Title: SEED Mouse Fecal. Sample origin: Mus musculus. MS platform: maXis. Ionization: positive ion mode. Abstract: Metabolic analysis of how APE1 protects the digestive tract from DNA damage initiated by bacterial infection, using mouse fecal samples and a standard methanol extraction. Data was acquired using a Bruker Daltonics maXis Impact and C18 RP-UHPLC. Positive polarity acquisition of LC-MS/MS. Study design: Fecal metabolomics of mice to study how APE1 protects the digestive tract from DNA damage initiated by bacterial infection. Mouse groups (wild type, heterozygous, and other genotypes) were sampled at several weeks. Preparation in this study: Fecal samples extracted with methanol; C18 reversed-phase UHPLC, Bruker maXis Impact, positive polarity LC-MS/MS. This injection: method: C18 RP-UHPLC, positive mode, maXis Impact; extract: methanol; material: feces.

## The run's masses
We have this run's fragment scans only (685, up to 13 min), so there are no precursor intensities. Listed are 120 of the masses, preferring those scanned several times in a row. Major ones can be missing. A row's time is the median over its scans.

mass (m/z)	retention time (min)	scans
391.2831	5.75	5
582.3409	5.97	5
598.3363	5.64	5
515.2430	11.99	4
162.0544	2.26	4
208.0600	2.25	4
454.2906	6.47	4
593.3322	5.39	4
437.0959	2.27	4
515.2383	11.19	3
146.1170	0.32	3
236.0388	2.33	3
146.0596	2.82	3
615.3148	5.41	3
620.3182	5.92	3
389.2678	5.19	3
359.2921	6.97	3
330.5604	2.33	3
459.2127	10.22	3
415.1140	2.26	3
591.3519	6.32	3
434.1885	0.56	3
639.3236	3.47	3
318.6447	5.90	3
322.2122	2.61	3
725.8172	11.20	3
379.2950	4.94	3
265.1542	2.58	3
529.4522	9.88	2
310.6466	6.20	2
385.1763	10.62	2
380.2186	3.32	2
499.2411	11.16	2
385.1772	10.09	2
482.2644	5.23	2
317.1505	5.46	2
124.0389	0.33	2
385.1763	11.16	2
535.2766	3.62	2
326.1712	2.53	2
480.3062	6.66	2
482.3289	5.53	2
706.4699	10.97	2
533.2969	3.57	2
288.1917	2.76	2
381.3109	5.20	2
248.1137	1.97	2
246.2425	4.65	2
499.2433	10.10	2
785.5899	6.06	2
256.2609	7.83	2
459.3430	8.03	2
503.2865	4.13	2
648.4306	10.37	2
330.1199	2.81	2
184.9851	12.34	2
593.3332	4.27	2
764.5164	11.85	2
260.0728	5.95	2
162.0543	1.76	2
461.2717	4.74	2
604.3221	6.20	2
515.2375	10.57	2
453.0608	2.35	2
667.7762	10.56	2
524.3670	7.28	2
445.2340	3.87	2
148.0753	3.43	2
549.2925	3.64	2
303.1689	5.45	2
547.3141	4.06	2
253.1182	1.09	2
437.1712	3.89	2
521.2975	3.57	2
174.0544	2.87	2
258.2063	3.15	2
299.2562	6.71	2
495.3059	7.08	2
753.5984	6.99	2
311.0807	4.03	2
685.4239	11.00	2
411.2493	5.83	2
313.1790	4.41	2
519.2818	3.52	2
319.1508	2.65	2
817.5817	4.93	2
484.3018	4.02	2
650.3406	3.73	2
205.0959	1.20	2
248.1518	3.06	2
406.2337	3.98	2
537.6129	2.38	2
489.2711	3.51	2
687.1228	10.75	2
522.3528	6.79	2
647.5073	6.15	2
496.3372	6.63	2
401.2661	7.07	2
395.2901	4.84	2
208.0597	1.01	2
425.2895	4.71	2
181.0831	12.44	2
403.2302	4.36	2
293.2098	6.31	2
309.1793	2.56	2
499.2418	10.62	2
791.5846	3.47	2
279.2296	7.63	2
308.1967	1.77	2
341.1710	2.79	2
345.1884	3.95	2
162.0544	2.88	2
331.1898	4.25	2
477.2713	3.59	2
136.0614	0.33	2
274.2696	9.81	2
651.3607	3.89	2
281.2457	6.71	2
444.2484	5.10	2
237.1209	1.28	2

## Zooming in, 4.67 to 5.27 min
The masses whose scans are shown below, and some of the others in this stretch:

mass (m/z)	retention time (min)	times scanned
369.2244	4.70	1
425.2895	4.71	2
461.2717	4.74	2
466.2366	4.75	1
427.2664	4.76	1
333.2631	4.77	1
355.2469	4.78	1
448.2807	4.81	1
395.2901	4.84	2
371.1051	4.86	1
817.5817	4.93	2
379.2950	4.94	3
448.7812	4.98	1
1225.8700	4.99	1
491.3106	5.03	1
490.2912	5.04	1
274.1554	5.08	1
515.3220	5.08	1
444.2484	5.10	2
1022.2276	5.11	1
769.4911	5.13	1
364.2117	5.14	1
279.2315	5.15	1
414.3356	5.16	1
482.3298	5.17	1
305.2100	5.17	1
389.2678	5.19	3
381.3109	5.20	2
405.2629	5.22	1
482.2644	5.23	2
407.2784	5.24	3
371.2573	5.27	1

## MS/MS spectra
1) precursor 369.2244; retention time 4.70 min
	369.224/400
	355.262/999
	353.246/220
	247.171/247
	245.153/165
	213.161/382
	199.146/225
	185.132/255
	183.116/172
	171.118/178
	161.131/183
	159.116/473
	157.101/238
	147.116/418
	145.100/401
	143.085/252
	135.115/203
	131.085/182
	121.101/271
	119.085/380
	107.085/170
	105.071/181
Best ion formula, uncertain: C20H33O6+. Another ion of the same compound would help confirm this. Confidence 0.82.
Peak formulas, by exact mass: 105.071 C8H9+; 107.085 C8H11+; 119.085 C9H11+; 121.101 C9H13+; 131.085 C10H11+; 135.115 C10H15+; 143.085 C11H11+; 145.100 C11H13+; 147.116 C11H15+; 157.101 C12H13+; 159.116 C12H15+; 161.131 C12H17+; 183.116 C14H15+; 185.132 C14H17+; 199.146 C15H19+; 369.224 C20H33O6+ precursor

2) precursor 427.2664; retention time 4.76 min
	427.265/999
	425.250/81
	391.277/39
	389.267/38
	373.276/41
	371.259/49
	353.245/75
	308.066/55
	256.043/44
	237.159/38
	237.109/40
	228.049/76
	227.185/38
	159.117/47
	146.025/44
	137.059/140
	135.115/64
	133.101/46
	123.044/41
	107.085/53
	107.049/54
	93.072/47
Low-mass fragments fit 133.101 C10H13+, 107.085 C8H11+.

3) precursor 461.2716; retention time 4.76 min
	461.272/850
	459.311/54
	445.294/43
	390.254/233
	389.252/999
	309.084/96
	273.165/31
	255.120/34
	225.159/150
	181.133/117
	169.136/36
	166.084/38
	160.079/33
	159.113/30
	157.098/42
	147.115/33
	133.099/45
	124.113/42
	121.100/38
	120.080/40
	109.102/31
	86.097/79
Likely formula C21H42O9 ([M+Na]+, ion C21H42NaO9+). This scan alone may not settle the call. Confidence 0.72.
Ranked candidates for C21H42O9 [M+Na]+: CC(O)COC(C)COC(C)COC(C)COC(C)COC(C)COCCC(=O)O 17%; CC(O)COC(C)COC(C)COC(C)COC(C)COC(C)COC(C)C(=O)O (in silico) 8%; other 75%

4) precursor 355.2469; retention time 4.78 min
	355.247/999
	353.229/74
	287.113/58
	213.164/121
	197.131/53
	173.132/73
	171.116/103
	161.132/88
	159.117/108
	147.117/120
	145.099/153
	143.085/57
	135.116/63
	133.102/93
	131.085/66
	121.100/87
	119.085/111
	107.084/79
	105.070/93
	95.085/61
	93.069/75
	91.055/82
Composition C20H35O5+; not identified further. This scan alone may not settle the call. Confidence 0.96.
Peak formulas, by exact mass: 91.055 C7H7+; 93.069 C7H9+; 95.085 C7H11+; 105.070 C8H9+; 107.084 C8H11+; 119.085 C9H11+; 121.100 C9H13+; 131.085 C10H11+; 135.116 C10H15+; 143.085 C11H11+; 145.099 C11H13+; 147.117 C11H15+; 159.117 C12H15+; 161.132 C12H17+ (loss of C8H18O5); 171.116 C13H15+; 173.132 C13H17+; 355.247 C20H35O5+ precursor

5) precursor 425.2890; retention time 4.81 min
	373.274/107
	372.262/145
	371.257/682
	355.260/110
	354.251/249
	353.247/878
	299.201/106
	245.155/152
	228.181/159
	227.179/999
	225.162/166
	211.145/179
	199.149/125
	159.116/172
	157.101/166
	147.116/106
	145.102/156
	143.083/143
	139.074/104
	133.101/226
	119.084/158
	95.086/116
Likely formula C24H40O6 ([M+H]+, ion C24H41O6+). Confidence 0.92. Class: Steroids and steroid derivatives.
Ranked candidates for C24H40O6 [M+H]+: CC(CCC(=O)O)C1CCC2C3C(O)C(O)C4CC(O)CCC4(C)C3CC(O)C12C 17%; CC(CCC(=O)O)C1(O)CCC2C3C(O)CC4CC(O)CCC4(C)C3CC(O)C21C 12%; CC(CCC(=O)O)C1C(O)CC2C3C(O)CC4CC(O)CCC4(C)C3CC(O)C21C 8%; 1beta-Hydroxycholic acid, CC(CCC(=O)O)C1CCC2C3C(O)CC4CC(O)CC(O)C4(C)C3CC(O)C12C 8%; other 55%
Peak formulas, by exact mass: 95.086 C7H11+; 119.084 C9H11+; 133.101 C10H13+; 139.074 C8H11O2+; 143.083 C11H11+; 145.102 C11H13+; 147.116 C11H15+; 157.101 C12H13+; 159.116 C12H15+; 225.162 C17H21+; 227.179 C17H23+; 353.247 C24H33O2+; 371.257 C24H35O3+ (loss of 3 H2O)

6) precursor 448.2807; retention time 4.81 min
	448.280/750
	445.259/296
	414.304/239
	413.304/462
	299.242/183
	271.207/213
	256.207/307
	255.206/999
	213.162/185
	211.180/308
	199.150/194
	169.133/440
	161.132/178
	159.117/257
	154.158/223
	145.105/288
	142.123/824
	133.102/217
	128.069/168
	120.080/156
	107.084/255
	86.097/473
Low-mass fragments fit 161.132 C12H17+, 154.158 C10H20N+, 142.123 C8H16NO+, 133.102 C10H13+, 120.080 C8H10N+, 86.097 C5H12N+. Possible markers: 120.080 (phenylalanine immonium), 86.097 (leucine or isoleucine immonium).

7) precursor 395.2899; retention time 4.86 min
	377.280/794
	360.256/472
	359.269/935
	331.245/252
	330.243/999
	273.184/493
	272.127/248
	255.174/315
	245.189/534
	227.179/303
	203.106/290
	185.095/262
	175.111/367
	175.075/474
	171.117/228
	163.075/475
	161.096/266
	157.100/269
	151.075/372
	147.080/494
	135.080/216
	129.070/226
Likely formula C22H38N2O4 ([M+H]+, ion C22H39N2O4+). This scan alone may not settle the call. Confidence 0.75.
Peak formulas, by exact mass: 129.070 C10H9+; 135.080 C9H11O+; 147.080 C10H11O+; 151.075 C9H11O2+; 157.100 C12H13+; 161.096 C11H13O+; 163.075 C10H11O2+; 171.117 C13H15+; 175.075 C11H11O2+; 175.111 C12H15O+; 185.095 C13H13O+; 203.106 C13H15O2+; 245.189 C17H25O+ (loss of C5H14N2O3); 330.243 C21H32NO2+; 359.269 C22H35N2O2+ (loss of 2 H2O); 377.280 C22H37N2O3+ (loss of H2O)

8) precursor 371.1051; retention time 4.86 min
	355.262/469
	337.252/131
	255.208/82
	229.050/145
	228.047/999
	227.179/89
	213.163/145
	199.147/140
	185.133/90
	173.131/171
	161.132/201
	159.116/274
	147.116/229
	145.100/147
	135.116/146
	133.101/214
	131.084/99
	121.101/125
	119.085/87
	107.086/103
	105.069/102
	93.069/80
Best ion formula, uncertain: C19H19N2O4S+. Confidence 0.65.
Peak formulas, by exact mass: 93.069 C7H9+; 105.069 C8H9+; 107.086 C8H11+; 119.085 C9H11+; 121.101 C9H13+; 131.084 C10H11+; 133.101 C10H13+; 145.100 C11H13+; 147.116 C11H15+; 159.116 C12H15+; 228.047 C13H10NOS+ (loss of C6H9NO3)

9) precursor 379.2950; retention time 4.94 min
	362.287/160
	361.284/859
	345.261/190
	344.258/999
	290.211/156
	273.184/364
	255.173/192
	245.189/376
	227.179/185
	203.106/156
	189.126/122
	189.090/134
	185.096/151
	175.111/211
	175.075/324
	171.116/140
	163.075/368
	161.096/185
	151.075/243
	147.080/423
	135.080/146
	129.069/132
Likely formula C22H38N2O3 ([M+H]+, ion C22H39N2O3+). Confidence 0.77.
Peak formulas, by exact mass: 129.069 C10H9+; 135.080 C9H11O+; 147.080 C10H11O+; 151.075 C9H11O2+; 161.096 C11H13O+; 163.075 C10H11O2+; 171.116 C13H15+; 175.075 C11H11O2+; 175.111 C12H15O+; 185.096 C13H13O+; 189.090 C12H13O2+; 189.126 C13H17O+ (loss of C9H22N2O2); 203.106 C13H15O2+; 245.189 C17H25O+ (loss of C5H14N2O2); 290.211 C18H28NO2+ (loss of C4H11NO); 344.258 C22H34NO2+ (loss of H2O + NH3); 361.284 C22H37N2O2+ (loss of H2O)

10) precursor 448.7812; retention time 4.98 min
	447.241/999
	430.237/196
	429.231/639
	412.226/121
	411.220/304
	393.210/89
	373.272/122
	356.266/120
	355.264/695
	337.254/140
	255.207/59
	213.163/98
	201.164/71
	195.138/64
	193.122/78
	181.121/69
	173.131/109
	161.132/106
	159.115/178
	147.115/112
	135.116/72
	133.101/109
Low-mass fragments fit 161.132 C12H17+, 135.116 C10H15+, 133.101 C10H13+.

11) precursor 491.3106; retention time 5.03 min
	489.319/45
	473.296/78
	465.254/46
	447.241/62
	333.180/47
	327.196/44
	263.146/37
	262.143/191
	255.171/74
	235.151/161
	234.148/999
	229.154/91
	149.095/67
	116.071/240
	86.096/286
Best ion formula, uncertain: C27H43N2O6+. Confidence 0.69.
Peak formulas, by exact mass: 86.096 C5H12N+; 116.071 C5H10NO2+; 149.095 C10H13O+; 229.154 C11H21N2O3+; 234.148 C14H20NO2+; 255.171 C13H23N2O3+; 262.143 C15H20NO3+; 333.180 C18H25N2O4+ (loss of C9H18O2); 473.296 C27H41N2O5+ (loss of H2O)

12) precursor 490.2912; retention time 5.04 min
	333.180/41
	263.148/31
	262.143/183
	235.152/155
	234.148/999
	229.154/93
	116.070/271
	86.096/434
Low-mass fragments fit 116.070 C5H10NO2+, 86.096 C5H12N+. Possible markers: 86.096 (leucine or isoleucine immonium). Formula candidates: C22H46NNaO7P+ 0.23.

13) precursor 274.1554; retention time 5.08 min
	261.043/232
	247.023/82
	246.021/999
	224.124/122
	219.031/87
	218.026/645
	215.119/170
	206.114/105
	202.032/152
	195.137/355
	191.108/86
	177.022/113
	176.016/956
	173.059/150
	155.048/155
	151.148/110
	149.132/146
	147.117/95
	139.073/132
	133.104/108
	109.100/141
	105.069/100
Low-mass fragments fit 151.148 C11H19+, 149.132 C11H17+, 147.117 C11H15+.

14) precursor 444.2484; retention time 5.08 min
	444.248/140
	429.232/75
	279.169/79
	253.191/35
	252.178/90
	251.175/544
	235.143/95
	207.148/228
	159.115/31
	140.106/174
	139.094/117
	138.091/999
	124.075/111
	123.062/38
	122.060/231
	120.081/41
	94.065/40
Formula candidates: C24H34N3O5+ 0.21.

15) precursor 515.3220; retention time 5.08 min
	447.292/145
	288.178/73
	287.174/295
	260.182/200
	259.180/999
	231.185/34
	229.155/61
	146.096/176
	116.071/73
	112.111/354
Likely formula C28H42N4O5 ([M+H]+, ion C28H43N4O5+). Confidence 0.84. Class: Carboxylic acids and derivatives.
Peak formulas, by exact mass: 112.111 C7H14N+; 116.071 C5H10NO2+; 146.096 C10H12N+; 229.155 C11H21N2O3+; 259.180 C16H23N2O+; 287.174 C17H23N2O2+; 447.292 C24H39N4O4+ (loss of C4H4O)

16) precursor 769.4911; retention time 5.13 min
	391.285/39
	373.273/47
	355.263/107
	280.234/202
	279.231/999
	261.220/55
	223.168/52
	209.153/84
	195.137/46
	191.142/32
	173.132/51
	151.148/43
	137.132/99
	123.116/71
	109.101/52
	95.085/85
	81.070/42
Low-mass fragments fit 123.116 C9H15+, 109.101 C8H13+, 95.085 C7H11+.

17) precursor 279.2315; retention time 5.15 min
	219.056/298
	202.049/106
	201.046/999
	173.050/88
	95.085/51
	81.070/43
Composition C18H31O2+; not identified further. This scan alone may not settle the call. Much of the strong signal is not assigned to this ion.

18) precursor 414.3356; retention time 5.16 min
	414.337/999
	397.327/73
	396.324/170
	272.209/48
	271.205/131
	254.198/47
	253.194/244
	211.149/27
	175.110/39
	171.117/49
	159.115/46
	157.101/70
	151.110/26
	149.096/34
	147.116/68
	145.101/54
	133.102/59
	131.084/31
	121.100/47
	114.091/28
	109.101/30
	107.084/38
Tentative: Solasodine (C27H43NO2, [M+H]+), C1NC2(CCC1C)OC1CC3C4CC=C5CC(O)CCC5(C)C4CCC3(C)C1C2C, or a close isomer. Compound class: Steroids and steroid derivatives.
Peak formulas, by exact mass: 107.084 C8H11+; 109.101 C8H13+; 114.091 C6H12NO+; 121.100 C9H13+; 131.084 C10H11+; 133.102 C10H13+; 145.101 C11H13+; 147.116 C11H15+; 151.110 C10H15O+; 157.101 C12H13+; 171.117 C13H15+; 175.110 C12H15O+; 211.149 C16H19+; 253.194 C19H25+ (loss of C8H19NO2); 271.205 C19H27O+ (loss of C8H17NO); 396.324 C27H42NO+ (loss of H2O); 414.337 C27H44NO2+ precursor

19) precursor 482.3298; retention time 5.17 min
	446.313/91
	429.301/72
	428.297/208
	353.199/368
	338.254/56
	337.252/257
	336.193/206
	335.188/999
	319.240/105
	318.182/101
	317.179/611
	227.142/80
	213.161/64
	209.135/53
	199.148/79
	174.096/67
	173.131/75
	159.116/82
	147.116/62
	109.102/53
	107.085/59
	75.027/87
Likely formula C27H47NO4S ([M+H]+, ion C27H48NO4S+). Confidence 0.85. Class: Steroids and steroid derivatives.
Ranked candidates for C27H47NO4S [M+H]+: CSCCNC(=O)CCC(C)C1CCC2C3C(O)C(O)C4CC(O)CCC4(C)C3CCC12C 47%; CSCCNC(=O)CCC(C)C1CCC2C3C(O)CC4CC(O)CCC4(C)C3CC(O)C12C 20%; other 33%
Peak formulas, by exact mass: 75.027 C3H7S+; 107.085 C8H11+; 147.116 C11H15+; 159.116 C12H15+; 173.131 C13H17+; 174.096 C8H16NOS+; 199.148 C15H19+; 209.135 C13H21S+; 213.161 C16H21+; 227.142 C16H19O+; 317.179 C16H29O4S+ (loss of C11H19N); 319.240 C24H31+; 428.297 C27H42NOS+ (loss of 3 H2O)

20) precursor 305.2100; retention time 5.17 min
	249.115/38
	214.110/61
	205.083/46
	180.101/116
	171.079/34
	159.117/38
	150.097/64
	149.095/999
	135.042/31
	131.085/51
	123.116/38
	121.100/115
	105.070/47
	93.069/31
Likely formula C19H28O3 ([M+H]+, ion C19H29O3+). Confidence 0.92.
Ranked candidates for C19H28O3 [M+H]+: Cc1cc(C)c2c(c1C)OC(C)(CCCC(C)C(=O)O)CC2 (in silico) 15%; other 85%
Peak formulas, by exact mass: 105.070 C8H9+; 121.100 C9H13+ (loss of C10H16O3); 131.085 C10H11+ (loss of C9H18O3); 149.095 C10H13O+ (loss of C9H16O2); 205.083 C12H13O3+ (loss of C7H16)

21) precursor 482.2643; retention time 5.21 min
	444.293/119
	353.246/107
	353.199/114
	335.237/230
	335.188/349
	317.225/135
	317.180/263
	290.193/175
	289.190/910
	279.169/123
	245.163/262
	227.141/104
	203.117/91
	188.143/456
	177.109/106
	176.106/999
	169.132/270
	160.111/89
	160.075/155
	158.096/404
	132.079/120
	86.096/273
Low-mass fragments fit 158.096 C11H12N+, 86.096 C5H12N+. Possible markers: 86.096 (leucine or isoleucine immonium).

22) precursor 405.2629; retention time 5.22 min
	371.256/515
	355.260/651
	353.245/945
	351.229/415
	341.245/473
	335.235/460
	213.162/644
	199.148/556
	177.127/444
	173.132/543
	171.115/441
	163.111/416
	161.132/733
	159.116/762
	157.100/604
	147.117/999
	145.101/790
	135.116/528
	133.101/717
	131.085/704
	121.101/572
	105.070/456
Composition C24H37O5+; not identified further. Confidence 1.00. Class: Steroids and steroid derivatives.
Peak formulas, by exact mass: 105.070 C8H9+; 121.101 C9H13+; 131.085 C10H11+; 133.101 C10H13+; 135.116 C10H15+; 145.101 C11H13+; 147.117 C11H15+; 157.100 C12H13+; 159.116 C12H15+; 161.132 C12H17+; 163.111 C11H15O+; 171.115 C13H15+; 173.132 C13H17+; 177.127 C12H17O+; 199.148 C15H19+; 213.162 C16H21+ (loss of C8H16O5); 341.245 C23H33O2+ (loss of CH2O2 + H2O); 351.229 C24H31O2+ (loss of 3 H2O)

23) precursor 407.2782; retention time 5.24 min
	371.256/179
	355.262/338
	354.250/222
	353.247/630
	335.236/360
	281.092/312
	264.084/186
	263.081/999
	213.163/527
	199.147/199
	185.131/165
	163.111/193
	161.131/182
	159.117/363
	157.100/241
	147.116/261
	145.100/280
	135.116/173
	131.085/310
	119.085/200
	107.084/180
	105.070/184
Likely formula C24H38O5 ([M+H]+, ion C24H39O5+). Confidence 0.86.
Peak formulas, by exact mass: 105.070 C8H9+; 107.084 C8H11+; 119.085 C9H11+; 131.085 C10H11+; 135.116 C10H15+; 145.100 C11H13+; 147.116 C11H15+; 157.100 C12H13+; 159.117 C12H15+; 161.131 C12H17+; 163.111 C11H15O+; 185.131 C14H17+; 199.147 C15H19+; 213.163 C16H21+ (loss of C8H18O5); 335.236 C24H31O+; 353.247 C24H33O2+ (loss of 3 H2O); 371.256 C24H35O3+ (loss of 2 H2O)

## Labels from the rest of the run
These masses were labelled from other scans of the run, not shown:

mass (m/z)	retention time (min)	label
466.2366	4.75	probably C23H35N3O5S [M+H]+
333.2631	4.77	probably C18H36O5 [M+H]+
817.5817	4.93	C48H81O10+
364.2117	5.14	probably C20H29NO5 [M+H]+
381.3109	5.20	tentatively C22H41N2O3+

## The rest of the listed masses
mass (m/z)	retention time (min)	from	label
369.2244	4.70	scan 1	tentatively C20H33O6+
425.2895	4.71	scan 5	probably C24H40O6 [M+H]+
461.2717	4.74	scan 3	probably C21H42O9 [M+Na]+
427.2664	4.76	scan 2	unknown
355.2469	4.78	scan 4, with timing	probably C20H35O5+, though it may just be [M+Na]+ of the molecule that gives 333.2631 (C18H36O5)
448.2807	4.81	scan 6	unknown
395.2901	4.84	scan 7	probably C22H38N2O4 [M+H]+
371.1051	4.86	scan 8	tentatively C19H19N2O4S+
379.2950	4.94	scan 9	probably C22H38N2O3 [M+H]+
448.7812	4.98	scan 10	unknown
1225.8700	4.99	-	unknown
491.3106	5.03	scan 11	tentatively C27H43N2O6+
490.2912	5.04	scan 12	unknown
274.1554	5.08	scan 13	unknown
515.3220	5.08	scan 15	probably C28H42N4O5 [M+H]+
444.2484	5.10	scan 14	unknown
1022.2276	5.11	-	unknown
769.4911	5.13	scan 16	unknown
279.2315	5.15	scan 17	probably C18H31O2+ (the spectrum may be mixed)
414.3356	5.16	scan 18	tentatively Solasodine or an isomer, C27H43NO2 [M+H]+
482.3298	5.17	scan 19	probably C27H47NO4S [M+H]+
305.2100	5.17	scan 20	probably C19H28O3 [M+H]+
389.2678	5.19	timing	probably [M+H-H2O]+ of the molecule that gives 407.2784 (C24H38O5)
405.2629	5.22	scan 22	C24H37O5+
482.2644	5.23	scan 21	unknown
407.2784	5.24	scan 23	probably C24H38O5 [M+H]+
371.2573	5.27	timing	probably [M+H-2H2O]+ of the molecule that gives 407.2784 (C24H38O5)

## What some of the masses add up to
- At 5.24 min, 3 masses probably come from one molecule, C24H38O5: 407.2784 [M+H]+, 389.2678 [M+H-H2O]+ and 371.2573 [M+H-2H2O]+.